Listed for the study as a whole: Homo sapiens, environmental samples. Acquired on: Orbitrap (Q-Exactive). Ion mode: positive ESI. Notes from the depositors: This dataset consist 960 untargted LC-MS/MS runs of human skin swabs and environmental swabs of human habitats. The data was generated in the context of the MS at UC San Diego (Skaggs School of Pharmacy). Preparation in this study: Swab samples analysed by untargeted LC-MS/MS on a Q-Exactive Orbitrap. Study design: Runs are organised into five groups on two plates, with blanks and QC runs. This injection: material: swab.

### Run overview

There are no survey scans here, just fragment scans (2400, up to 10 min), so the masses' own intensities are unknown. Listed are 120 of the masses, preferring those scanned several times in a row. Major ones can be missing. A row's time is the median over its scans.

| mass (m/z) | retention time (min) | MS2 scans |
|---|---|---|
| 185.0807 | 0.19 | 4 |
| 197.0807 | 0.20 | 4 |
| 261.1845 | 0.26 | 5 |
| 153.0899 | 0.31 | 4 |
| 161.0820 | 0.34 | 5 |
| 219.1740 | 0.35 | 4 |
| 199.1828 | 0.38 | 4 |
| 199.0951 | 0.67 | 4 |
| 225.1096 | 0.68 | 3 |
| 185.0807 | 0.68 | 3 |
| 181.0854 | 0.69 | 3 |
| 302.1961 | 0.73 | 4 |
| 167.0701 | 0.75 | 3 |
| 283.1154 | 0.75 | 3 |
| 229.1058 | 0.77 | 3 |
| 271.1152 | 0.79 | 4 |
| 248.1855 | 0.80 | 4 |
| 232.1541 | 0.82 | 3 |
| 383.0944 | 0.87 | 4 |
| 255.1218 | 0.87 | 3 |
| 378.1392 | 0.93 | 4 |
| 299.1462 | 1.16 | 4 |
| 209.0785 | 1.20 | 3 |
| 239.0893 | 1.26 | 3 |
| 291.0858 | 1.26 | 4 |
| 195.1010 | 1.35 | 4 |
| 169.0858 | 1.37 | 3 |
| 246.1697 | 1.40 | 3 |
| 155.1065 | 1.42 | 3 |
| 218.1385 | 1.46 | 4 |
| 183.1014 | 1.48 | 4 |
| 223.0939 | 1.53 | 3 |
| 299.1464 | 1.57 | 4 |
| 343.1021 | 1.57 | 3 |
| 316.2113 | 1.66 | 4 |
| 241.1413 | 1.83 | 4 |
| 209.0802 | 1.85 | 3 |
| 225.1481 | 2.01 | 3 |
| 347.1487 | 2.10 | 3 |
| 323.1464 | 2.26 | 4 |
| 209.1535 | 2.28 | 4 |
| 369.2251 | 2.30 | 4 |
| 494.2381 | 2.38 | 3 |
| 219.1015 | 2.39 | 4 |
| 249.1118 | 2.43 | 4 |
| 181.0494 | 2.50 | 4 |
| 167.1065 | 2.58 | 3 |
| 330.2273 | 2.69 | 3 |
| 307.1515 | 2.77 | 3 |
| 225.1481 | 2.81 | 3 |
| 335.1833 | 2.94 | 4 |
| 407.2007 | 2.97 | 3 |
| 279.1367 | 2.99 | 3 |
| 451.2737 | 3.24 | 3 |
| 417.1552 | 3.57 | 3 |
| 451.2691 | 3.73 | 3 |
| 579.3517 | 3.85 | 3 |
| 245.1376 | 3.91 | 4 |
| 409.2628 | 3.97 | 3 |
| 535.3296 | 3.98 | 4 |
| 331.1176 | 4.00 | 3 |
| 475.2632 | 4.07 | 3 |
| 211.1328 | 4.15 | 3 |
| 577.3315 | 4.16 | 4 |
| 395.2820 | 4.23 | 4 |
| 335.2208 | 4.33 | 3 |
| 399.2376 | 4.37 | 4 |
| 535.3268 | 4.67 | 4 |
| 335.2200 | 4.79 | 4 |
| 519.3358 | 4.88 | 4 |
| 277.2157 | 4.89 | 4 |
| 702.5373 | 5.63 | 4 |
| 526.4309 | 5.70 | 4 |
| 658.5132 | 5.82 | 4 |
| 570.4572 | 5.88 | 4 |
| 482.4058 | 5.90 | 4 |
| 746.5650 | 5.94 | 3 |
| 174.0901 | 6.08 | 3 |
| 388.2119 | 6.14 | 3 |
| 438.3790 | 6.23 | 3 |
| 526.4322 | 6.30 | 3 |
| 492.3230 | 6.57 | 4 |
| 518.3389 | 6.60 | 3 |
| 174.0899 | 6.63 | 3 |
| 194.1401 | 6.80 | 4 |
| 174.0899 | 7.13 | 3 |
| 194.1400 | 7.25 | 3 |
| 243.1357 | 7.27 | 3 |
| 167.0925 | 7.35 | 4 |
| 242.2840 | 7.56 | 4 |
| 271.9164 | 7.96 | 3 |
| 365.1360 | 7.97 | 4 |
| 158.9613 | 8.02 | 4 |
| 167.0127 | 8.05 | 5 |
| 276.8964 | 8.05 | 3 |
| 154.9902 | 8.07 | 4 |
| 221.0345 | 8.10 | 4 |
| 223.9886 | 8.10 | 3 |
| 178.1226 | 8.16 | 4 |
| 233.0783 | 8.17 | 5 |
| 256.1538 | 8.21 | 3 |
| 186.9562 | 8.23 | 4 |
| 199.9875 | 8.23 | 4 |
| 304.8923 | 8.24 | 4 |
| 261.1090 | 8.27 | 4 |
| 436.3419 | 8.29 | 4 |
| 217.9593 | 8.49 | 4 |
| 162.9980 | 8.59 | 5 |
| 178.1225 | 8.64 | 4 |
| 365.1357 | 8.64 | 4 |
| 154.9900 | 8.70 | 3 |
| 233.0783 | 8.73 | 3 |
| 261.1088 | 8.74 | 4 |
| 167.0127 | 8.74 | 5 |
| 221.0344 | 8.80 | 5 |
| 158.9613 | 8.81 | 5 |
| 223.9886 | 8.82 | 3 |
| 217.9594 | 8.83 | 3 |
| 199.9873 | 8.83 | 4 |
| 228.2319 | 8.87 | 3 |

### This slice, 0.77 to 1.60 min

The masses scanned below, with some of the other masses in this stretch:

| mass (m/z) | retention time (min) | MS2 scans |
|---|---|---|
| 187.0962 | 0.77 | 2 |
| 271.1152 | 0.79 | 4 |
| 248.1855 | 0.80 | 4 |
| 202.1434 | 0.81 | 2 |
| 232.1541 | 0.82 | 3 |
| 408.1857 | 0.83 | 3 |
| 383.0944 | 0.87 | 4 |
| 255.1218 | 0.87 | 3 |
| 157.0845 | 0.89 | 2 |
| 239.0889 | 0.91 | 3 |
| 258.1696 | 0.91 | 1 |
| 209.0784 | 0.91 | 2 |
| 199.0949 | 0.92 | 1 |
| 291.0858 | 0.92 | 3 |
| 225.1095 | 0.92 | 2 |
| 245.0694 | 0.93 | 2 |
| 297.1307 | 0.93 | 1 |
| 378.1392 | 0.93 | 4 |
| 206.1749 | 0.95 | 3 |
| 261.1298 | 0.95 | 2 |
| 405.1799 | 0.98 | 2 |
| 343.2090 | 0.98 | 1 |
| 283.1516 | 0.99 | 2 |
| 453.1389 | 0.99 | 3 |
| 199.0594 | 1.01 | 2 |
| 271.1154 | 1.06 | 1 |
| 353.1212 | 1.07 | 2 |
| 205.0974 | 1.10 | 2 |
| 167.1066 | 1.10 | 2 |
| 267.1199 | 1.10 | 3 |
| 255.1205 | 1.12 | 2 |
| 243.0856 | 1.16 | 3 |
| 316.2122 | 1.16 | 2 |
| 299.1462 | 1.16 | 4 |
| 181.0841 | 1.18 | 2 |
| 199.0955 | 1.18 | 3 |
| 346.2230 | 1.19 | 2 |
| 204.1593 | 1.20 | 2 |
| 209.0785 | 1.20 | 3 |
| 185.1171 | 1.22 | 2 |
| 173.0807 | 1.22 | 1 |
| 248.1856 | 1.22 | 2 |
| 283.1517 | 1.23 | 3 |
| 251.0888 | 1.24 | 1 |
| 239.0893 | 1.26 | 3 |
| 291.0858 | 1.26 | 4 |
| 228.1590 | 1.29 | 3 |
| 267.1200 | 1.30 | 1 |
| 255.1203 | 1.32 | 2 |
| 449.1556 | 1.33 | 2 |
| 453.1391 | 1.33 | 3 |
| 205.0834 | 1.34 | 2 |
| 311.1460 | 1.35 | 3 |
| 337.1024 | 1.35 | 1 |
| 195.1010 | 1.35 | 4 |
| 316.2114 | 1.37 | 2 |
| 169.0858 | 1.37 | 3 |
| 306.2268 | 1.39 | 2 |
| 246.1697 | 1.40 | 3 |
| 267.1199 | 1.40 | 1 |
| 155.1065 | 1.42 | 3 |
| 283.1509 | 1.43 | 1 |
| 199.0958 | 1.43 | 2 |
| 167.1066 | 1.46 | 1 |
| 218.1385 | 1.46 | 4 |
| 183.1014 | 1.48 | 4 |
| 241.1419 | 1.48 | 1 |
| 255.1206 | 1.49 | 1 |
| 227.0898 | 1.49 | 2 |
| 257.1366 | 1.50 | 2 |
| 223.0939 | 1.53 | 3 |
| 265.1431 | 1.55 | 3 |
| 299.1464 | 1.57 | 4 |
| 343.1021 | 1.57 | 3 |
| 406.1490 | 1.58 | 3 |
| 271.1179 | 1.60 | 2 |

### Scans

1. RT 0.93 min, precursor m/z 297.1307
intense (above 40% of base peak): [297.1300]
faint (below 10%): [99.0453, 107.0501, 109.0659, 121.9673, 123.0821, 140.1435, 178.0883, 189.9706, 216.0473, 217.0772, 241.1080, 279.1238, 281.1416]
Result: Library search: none. No confident formula. Small ions: 107.0501 C7H7O+.

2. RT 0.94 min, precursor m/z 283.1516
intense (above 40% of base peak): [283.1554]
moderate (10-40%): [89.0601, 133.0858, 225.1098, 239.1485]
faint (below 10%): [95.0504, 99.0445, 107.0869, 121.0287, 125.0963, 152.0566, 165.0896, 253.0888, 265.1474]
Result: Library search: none. No confident formula. Small ions: 99.0445 C5H7O2+, 89.0601 C4H9O2+.

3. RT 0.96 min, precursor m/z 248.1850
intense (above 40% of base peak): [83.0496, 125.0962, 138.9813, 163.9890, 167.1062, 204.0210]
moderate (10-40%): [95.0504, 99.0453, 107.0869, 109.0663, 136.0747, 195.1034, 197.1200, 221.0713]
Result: Peaks explained: 167.1062 C10H15O2+, 83.0496 C5H7O+. Likely formula C12H22O4 ([M+NH4]+, ion C12H26NO4+). Much of the strong signal is not assigned to this ion.

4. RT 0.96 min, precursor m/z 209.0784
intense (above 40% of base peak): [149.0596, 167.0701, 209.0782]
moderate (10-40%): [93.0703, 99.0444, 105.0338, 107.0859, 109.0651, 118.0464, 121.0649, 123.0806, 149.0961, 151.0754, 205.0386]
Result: Likely formula C9H14O4 ([M+Na]+, ion C9H14NaO4+). This scan alone may not settle the call. Confidence 0.81.

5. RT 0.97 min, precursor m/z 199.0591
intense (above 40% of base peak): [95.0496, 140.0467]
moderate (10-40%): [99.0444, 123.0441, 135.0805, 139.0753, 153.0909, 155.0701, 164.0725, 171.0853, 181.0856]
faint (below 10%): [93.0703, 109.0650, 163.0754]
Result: Fragments: 155.0701 C8H11O3+, 95.0496 C6H7O+. Tentatively Syringic acid, COc1cc(C(=O)O)cc(OC)c1O or a related isomer (C9H10O5, [M+H]+). Confidence 0.53.
Chance of each structure for C9H10O5 [M+H]+:
- Syringic acid, COc1cc(C(=O)O)cc(OC)c1O, p=33%
- 3-Hydroxy-4,5-dimethoxybenzoic acid, COc1cc(C(=O)O)cc(O)c1OC, p=16%
- something else, p=51%

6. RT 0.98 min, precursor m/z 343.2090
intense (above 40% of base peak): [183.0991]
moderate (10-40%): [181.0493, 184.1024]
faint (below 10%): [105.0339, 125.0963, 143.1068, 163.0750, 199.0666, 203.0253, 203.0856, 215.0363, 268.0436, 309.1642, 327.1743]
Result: Tentative composition C16H32NaO6+. Confidence 0.85.

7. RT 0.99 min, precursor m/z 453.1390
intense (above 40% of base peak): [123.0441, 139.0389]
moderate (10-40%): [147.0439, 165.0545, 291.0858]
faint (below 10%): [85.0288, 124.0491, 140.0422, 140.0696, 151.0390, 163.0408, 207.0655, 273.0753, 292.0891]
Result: Assigned product ions: 139.0389 C7H7O3+, 123.0441 C7H7O2+. Tentatively Catechin 7-O-glucopyranoside, OCC1OC(Oc2cc(O)c3c(c2)OC(c2ccc(O)c(O)c2)C(O)C3)C(O)C(O)C1O or a related isomer (C21H24O11, [M+H]+). Confidence 0.50.

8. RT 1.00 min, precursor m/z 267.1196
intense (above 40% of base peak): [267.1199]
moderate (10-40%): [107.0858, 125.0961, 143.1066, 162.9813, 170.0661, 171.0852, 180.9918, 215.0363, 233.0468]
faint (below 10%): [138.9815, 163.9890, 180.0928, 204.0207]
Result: Tentative composition C12H20NaO5+. This scan alone may not settle the call.

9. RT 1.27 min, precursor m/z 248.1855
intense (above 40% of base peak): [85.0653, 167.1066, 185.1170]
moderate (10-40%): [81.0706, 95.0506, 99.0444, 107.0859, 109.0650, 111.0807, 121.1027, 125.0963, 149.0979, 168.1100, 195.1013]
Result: Assigned product ions: 167.1066 C10H15O2+, 85.0653 C5H9O+. Likely formula C12H22O4 ([M+NH4]+, ion C12H26NO4+). Confidence 0.81.

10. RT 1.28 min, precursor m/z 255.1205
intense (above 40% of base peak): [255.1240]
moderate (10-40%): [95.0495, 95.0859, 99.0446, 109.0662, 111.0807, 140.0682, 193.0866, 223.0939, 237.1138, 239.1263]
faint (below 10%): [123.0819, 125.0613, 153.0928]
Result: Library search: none. No confident formula. Mass differences fit CH4O to 223.0939. Small ions: 111.0807 C7H11O+, 99.0446 C5H7O2+, 95.0859 C7H11+.

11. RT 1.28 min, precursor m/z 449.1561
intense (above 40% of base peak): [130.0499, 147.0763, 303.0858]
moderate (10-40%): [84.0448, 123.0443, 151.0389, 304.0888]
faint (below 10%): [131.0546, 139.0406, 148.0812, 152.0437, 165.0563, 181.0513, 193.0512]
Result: Likely formula C21H24N2O9 ([M+H]+, ion C21H25N2O9+). Confidence 0.88.
Chance of each structure for C21H24N2O9 [M+H]+:
- NC(=O)CCC(NCc1c(O)cc(O)c2c1OC(c1ccc(O)c(O)c1)C(O)C2)C(=O)O (in silico), p=15%
- something else, p=85%

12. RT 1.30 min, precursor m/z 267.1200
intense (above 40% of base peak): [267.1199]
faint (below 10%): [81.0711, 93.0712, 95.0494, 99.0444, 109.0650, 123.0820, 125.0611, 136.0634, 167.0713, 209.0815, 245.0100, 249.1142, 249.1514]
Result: Tentative composition C12H20NaO5+.

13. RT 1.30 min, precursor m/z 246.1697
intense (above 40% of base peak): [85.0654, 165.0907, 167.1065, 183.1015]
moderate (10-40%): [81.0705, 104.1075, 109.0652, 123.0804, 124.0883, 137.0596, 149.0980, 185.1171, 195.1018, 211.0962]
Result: Tentative composition C12H24NO4+. Confidence 0.81.

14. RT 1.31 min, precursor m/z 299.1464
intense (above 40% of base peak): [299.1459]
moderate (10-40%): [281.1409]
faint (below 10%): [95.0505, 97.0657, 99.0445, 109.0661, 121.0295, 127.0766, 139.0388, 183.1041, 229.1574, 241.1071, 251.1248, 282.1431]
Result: Tentative composition C13H24NaO6+. This scan alone may not settle the call.

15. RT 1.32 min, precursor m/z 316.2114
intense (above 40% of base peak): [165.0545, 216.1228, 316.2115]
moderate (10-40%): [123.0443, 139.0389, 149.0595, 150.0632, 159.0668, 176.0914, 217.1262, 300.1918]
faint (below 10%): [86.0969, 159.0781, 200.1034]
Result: Assigned ions: 216.1228 C10H18NO4+, 176.0914 C7H14NO4+, 165.0545 C9H9O3+, 149.0595 C9H9O2+, 139.0389 C7H7O3+, 123.0443 C7H7O2+. Likely formula C16H29NO5 ([M+H]+, ion C16H30NO5+). Confidence 0.78.
Chance of each structure for C16H29NO5 [M+H]+:
- COC(=O)CCC(=O)OCCN1C(C)(C)CC(O)CC1(C)C, p=44%
- C=C(CC(=O)OC)OOCCN1C(C)(C)CC(O)CC1(C)C, p=19%
- something else, p=37%

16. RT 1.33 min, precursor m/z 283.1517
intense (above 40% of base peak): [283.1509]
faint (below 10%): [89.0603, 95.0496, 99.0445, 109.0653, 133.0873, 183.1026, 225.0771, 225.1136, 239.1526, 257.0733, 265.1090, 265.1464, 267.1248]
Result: Likely formula C13H24O5 ([M+Na]+, ion C13H24NaO5+).

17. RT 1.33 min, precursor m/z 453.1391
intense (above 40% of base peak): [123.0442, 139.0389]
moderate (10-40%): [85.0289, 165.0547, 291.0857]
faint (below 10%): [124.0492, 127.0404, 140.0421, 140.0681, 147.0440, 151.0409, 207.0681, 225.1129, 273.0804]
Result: Peaks explained: 291.0857 C15H15O6+, 165.0547 C9H9O3+, 147.0440 C9H7O2+, 139.0389 C7H7O3+, 123.0442 C7H7O2+, 85.0289 C4H5O2+. Tentatively Catechin 7-O-glucopyranoside, OCC1OC(Oc2cc(O)c3c(c2)OC(c2ccc(O)c(O)c2)C(O)C3)C(O)C(O)C1O or a related isomer (C21H24O11, [M+H]+). Confidence 0.50. Likely class: Flavonoids.

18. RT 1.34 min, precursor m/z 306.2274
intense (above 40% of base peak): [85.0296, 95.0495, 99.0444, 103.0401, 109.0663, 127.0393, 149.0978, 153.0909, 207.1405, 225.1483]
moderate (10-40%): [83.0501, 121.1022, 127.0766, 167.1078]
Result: Tentative composition C15H32NO5+. This spectrum alone may not be enough to confirm it.

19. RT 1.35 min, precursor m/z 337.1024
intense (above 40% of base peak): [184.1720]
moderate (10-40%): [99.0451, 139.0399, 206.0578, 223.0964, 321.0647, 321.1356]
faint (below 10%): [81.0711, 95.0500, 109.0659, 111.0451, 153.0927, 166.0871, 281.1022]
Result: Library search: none. No confident formula. Small ions: 166.0871 C9H12NO2+, 139.0399 C7H7O3+, 95.0500 C6H7O+.

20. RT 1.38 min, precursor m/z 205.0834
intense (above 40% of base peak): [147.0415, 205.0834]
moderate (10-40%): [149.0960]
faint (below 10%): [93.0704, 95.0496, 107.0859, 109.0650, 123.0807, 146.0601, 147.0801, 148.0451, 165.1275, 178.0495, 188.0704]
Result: Tentative composition C10H14NaO3+. Confidence 0.87.

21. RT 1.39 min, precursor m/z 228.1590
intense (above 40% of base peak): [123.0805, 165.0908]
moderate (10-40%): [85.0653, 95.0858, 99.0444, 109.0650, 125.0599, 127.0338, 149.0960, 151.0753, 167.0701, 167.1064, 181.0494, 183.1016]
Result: Likely formula C12H18O3 ([M+NH4]+, ion C12H22NO3+). Confidence 0.79.
Chance of each structure for C12H18O3 [M+NH4]+:
- Jasmonic acid, CCC=CCC1C(=O)CCC1CC(=O)O, p=10%
- something else, p=90%

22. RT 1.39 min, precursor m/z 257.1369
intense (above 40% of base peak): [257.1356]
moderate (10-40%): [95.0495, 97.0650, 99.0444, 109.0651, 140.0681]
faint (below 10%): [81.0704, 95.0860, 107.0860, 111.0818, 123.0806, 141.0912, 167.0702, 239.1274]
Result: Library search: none. No confident formula. Mass differences fit H2O to 239.1274. Small ions: 109.0651 C7H9O+, 99.0444 C5H7O2+, 97.0650 C6H9O+, 95.0860 C7H11+, 95.0495 C6H7O+.

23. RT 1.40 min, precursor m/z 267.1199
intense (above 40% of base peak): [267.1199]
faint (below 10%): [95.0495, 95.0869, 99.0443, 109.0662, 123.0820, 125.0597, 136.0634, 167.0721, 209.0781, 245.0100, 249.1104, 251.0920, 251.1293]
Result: Tentative composition C12H20NaO5+.

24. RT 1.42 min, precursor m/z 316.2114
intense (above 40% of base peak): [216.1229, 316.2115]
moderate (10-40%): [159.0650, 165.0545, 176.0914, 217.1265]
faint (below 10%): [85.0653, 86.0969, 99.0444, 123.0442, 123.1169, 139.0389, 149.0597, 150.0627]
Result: Tentatively COC(=O)CCC(=O)OCCN1C(C)(C)CC(O)CC1(C)C (C16H29NO5, [M+H]+). Confidence 0.61.
Chance of each structure for C16H29NO5 [M+H]+:
- COC(=O)CCC(=O)OCCN1C(C)(C)CC(O)CC1(C)C, p=61%
- C=C(CC(=O)OC)OOCCN1C(C)(C)CC(O)CC1(C)C, p=6%
- COC(=O)CCC(=O)OCCN1C(C)(C)CCC(O)C1(C)C, p=3%
- something else, p=30%

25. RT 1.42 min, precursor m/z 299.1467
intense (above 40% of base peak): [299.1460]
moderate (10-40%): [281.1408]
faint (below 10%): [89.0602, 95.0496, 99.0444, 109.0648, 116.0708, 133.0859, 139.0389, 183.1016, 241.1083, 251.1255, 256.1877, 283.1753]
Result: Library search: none. No confident formula. Small ions: 116.0708 C5H10NO2+, 99.0444 C5H7O2+, 95.0496 C6H7O+, 89.0602 C4H9O2+.

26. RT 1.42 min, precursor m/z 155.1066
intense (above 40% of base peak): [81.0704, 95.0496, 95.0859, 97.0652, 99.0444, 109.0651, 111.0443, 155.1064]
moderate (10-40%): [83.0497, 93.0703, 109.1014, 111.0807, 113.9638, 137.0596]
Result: Likely formula C9H14O2 ([M+H]+, ion C9H15O2+). Confidence 0.84.

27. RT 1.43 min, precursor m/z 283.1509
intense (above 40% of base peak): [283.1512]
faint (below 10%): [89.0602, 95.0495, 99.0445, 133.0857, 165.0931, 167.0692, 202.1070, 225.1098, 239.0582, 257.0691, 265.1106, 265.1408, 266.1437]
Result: Tentative composition C13H24NaO5+. This scan alone may not settle the call. Confidence 0.85.

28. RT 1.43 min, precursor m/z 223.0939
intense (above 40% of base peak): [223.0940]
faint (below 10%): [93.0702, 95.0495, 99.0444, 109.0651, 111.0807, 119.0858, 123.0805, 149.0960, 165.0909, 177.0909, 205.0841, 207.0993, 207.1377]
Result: Peaks explained: 109.0651 C7H9O+, 99.0444 C5H7O2+, 95.0495 C6H7O+. Likely formula C10H16O4 ([M+Na]+, ion C10H16NaO4+). Confidence 0.85.

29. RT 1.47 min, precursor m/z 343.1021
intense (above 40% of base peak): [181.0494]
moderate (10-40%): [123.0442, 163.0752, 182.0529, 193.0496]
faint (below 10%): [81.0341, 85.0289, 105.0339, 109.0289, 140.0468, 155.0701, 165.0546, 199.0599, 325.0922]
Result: Tentatively COc1cc(C(=O)OCC2OC(O)C(O)C(O)C2O)cc(OC)c1O or a related isomer (C15H20O10, [M+H-H2O]+). Confidence 0.54.

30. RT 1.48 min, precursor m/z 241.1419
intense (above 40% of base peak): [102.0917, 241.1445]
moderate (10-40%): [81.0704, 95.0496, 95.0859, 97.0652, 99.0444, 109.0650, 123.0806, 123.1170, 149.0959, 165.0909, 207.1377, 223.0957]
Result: Tentative composition C13H21O4+. This scan alone may not settle the call. Confidence 0.88.
Chance of each structure for C13H20O4 [M+H]+:
- tridecane-2,5,8,11-tetrone, CCC(=O)CCC(=O)CCC(=O)CCC(C)=O, p=8%
- tridecane-2,5,8,12-tetrone, CC(=O)CCCC(=O)CCC(=O)CCC(C)=O, p=5%
- tridecane-2,5,9,12-tetrone, CC(=O)CCC(=O)CCCC(=O)CCC(C)=O, p=5%
- something else, p=82%

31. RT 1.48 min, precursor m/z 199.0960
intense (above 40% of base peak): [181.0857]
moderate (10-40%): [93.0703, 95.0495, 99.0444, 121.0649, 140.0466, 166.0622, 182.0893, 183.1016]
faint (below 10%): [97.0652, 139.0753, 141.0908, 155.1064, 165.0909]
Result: Ion formula C10H15O4+; adduct and structure open. This scan alone may not settle the call. Confidence 0.97.

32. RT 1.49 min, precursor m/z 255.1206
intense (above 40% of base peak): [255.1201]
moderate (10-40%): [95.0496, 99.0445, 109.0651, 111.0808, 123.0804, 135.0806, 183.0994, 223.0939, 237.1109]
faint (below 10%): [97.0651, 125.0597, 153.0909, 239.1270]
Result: Tentative composition C11H20NaO5+. Another ion of the same compound would help confirm this. Confidence 0.79.

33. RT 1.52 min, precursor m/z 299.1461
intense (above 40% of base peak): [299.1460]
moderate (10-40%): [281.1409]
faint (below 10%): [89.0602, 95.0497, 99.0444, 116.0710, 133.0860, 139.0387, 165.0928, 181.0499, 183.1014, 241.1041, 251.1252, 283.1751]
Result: Tentative composition C13H24NaO6+. This scan alone may not settle the call.

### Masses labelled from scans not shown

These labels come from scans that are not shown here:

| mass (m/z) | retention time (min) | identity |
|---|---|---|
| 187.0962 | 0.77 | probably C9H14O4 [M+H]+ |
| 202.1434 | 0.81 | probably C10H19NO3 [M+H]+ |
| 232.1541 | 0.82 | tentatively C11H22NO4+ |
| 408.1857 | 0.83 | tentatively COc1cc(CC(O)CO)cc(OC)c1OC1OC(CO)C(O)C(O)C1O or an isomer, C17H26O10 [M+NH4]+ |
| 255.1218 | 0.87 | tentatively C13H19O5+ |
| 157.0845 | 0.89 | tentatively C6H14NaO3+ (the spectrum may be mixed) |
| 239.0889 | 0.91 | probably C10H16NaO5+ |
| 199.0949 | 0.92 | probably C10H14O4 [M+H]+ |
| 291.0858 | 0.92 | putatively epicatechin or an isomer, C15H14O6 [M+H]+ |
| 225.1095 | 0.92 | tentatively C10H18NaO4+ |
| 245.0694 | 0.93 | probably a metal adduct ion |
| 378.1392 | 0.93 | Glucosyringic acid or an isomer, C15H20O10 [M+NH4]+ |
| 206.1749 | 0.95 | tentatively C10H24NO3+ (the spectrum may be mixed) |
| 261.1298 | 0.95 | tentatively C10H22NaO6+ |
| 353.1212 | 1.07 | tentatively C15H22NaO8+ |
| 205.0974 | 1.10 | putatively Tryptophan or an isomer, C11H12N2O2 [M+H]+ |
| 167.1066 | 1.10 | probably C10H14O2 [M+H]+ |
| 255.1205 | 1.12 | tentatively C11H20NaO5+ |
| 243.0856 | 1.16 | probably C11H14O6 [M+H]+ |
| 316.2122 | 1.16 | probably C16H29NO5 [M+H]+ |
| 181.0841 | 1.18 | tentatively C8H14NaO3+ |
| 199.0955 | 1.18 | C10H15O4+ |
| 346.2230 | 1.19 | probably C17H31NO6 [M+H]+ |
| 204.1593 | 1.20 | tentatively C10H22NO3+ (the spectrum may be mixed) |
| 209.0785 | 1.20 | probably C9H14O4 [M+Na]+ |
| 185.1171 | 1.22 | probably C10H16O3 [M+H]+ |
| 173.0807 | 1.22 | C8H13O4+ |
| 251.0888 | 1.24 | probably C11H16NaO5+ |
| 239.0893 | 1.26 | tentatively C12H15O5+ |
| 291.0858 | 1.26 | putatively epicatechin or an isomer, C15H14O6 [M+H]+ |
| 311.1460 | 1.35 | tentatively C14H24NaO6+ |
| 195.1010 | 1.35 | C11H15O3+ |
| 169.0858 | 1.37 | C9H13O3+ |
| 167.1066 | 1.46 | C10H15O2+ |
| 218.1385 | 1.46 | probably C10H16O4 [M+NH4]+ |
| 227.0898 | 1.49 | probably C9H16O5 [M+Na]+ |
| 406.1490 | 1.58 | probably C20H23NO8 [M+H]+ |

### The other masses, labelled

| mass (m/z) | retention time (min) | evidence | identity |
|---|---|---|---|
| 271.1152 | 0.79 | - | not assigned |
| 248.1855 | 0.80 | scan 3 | probably C12H22O4 [M+NH4]+ (the spectrum may be mixed) |
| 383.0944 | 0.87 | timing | probably [M+Na]+ of the molecule that gives 378.1392 (Glucosyringic acid or an isomer) |
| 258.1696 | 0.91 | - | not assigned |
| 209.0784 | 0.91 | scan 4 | probably C9H14O4 [M+Na]+ |
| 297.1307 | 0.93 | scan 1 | not assigned |
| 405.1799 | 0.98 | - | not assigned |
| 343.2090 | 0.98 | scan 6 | tentatively C16H32NaO6+ |
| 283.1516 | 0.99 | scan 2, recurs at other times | not assigned (perhaps background, or a peak's tail) |
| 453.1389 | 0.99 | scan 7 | tentatively Catechin 7-O-glucopyranoside or an isomer, C21H24O11 [M+H]+ |
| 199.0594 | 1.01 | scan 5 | tentatively Syringic acid or an isomer, C9H10O5 [M+H]+ |
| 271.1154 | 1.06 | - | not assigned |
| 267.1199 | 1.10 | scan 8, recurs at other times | tentatively C12H20NaO5+ (perhaps background, or a peak's tail) |
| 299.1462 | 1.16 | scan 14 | tentatively C13H24NaO6+ |
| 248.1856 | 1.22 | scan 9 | probably C12H22O4 [M+NH4]+ |
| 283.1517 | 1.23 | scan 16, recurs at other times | probably C13H24O5 [M+Na]+ (perhaps background, or a peak's tail) |
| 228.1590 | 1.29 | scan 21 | probably C12H18O3 [M+NH4]+ |
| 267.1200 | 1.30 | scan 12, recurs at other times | tentatively C12H20NaO5+ (perhaps background, or a peak's tail) |
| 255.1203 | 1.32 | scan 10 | not assigned |
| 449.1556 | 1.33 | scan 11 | probably C21H24N2O9 [M+H]+ |
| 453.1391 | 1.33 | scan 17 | tentatively Catechin 7-O-glucopyranoside or an isomer, C21H24O11 [M+H]+ |
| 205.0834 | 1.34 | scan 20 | tentatively C10H14NaO3+ |
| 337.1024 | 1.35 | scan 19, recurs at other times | not assigned (perhaps background, or a peak's tail) |
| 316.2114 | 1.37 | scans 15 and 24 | tentatively COC(=O)CCC(=O)OCCN1C(C)(C)CC(O)CC1(C)C, C16H29NO5 [M+H]+, usually a lab contaminant |
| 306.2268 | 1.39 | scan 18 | tentatively C15H32NO5+ |
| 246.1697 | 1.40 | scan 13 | tentatively C12H24NO4+ |
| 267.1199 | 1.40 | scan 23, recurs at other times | tentatively C12H20NaO5+ (perhaps background, or a peak's tail) |
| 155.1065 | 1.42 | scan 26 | probably C9H14O2 [M+H]+ |
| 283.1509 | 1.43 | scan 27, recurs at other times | tentatively C13H24NaO5+ (perhaps background, or a peak's tail) |
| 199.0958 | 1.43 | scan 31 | probably C10H15O4+ |
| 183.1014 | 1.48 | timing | probably [M+H-H2O]+ of the molecule that gives 218.1385 (C10H16O4) |
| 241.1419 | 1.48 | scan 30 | tentatively C13H21O4+ |
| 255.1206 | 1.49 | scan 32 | tentatively C11H20NaO5+ |
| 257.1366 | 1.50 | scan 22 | not assigned |
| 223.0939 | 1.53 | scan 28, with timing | probably [M+Na]+ of the molecule that gives 218.1385 (C10H16O4) |
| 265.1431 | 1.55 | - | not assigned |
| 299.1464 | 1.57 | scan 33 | tentatively C13H24NaO6+ |
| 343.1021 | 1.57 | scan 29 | tentatively COc1cc(C(=O)OCC2OC(O)C(O)C(O)C2O)cc(OC)c1O or an isomer, C15H20O10 [M+H-H2O]+ |
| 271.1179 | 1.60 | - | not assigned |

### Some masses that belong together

- At 0.93 min, 2 masses probably come from one molecule, Glucosyringic acid or an isomer (C15H20O10): 378.1392 [M+NH4]+ and 383.0944 [M+Na]+.
- At 1.46 min, 3 masses probably come from one molecule, C10H16O4: 218.1385 [M+NH4]+, 223.0939 [M+Na]+ and 183.1014 [M+H-H2O]+.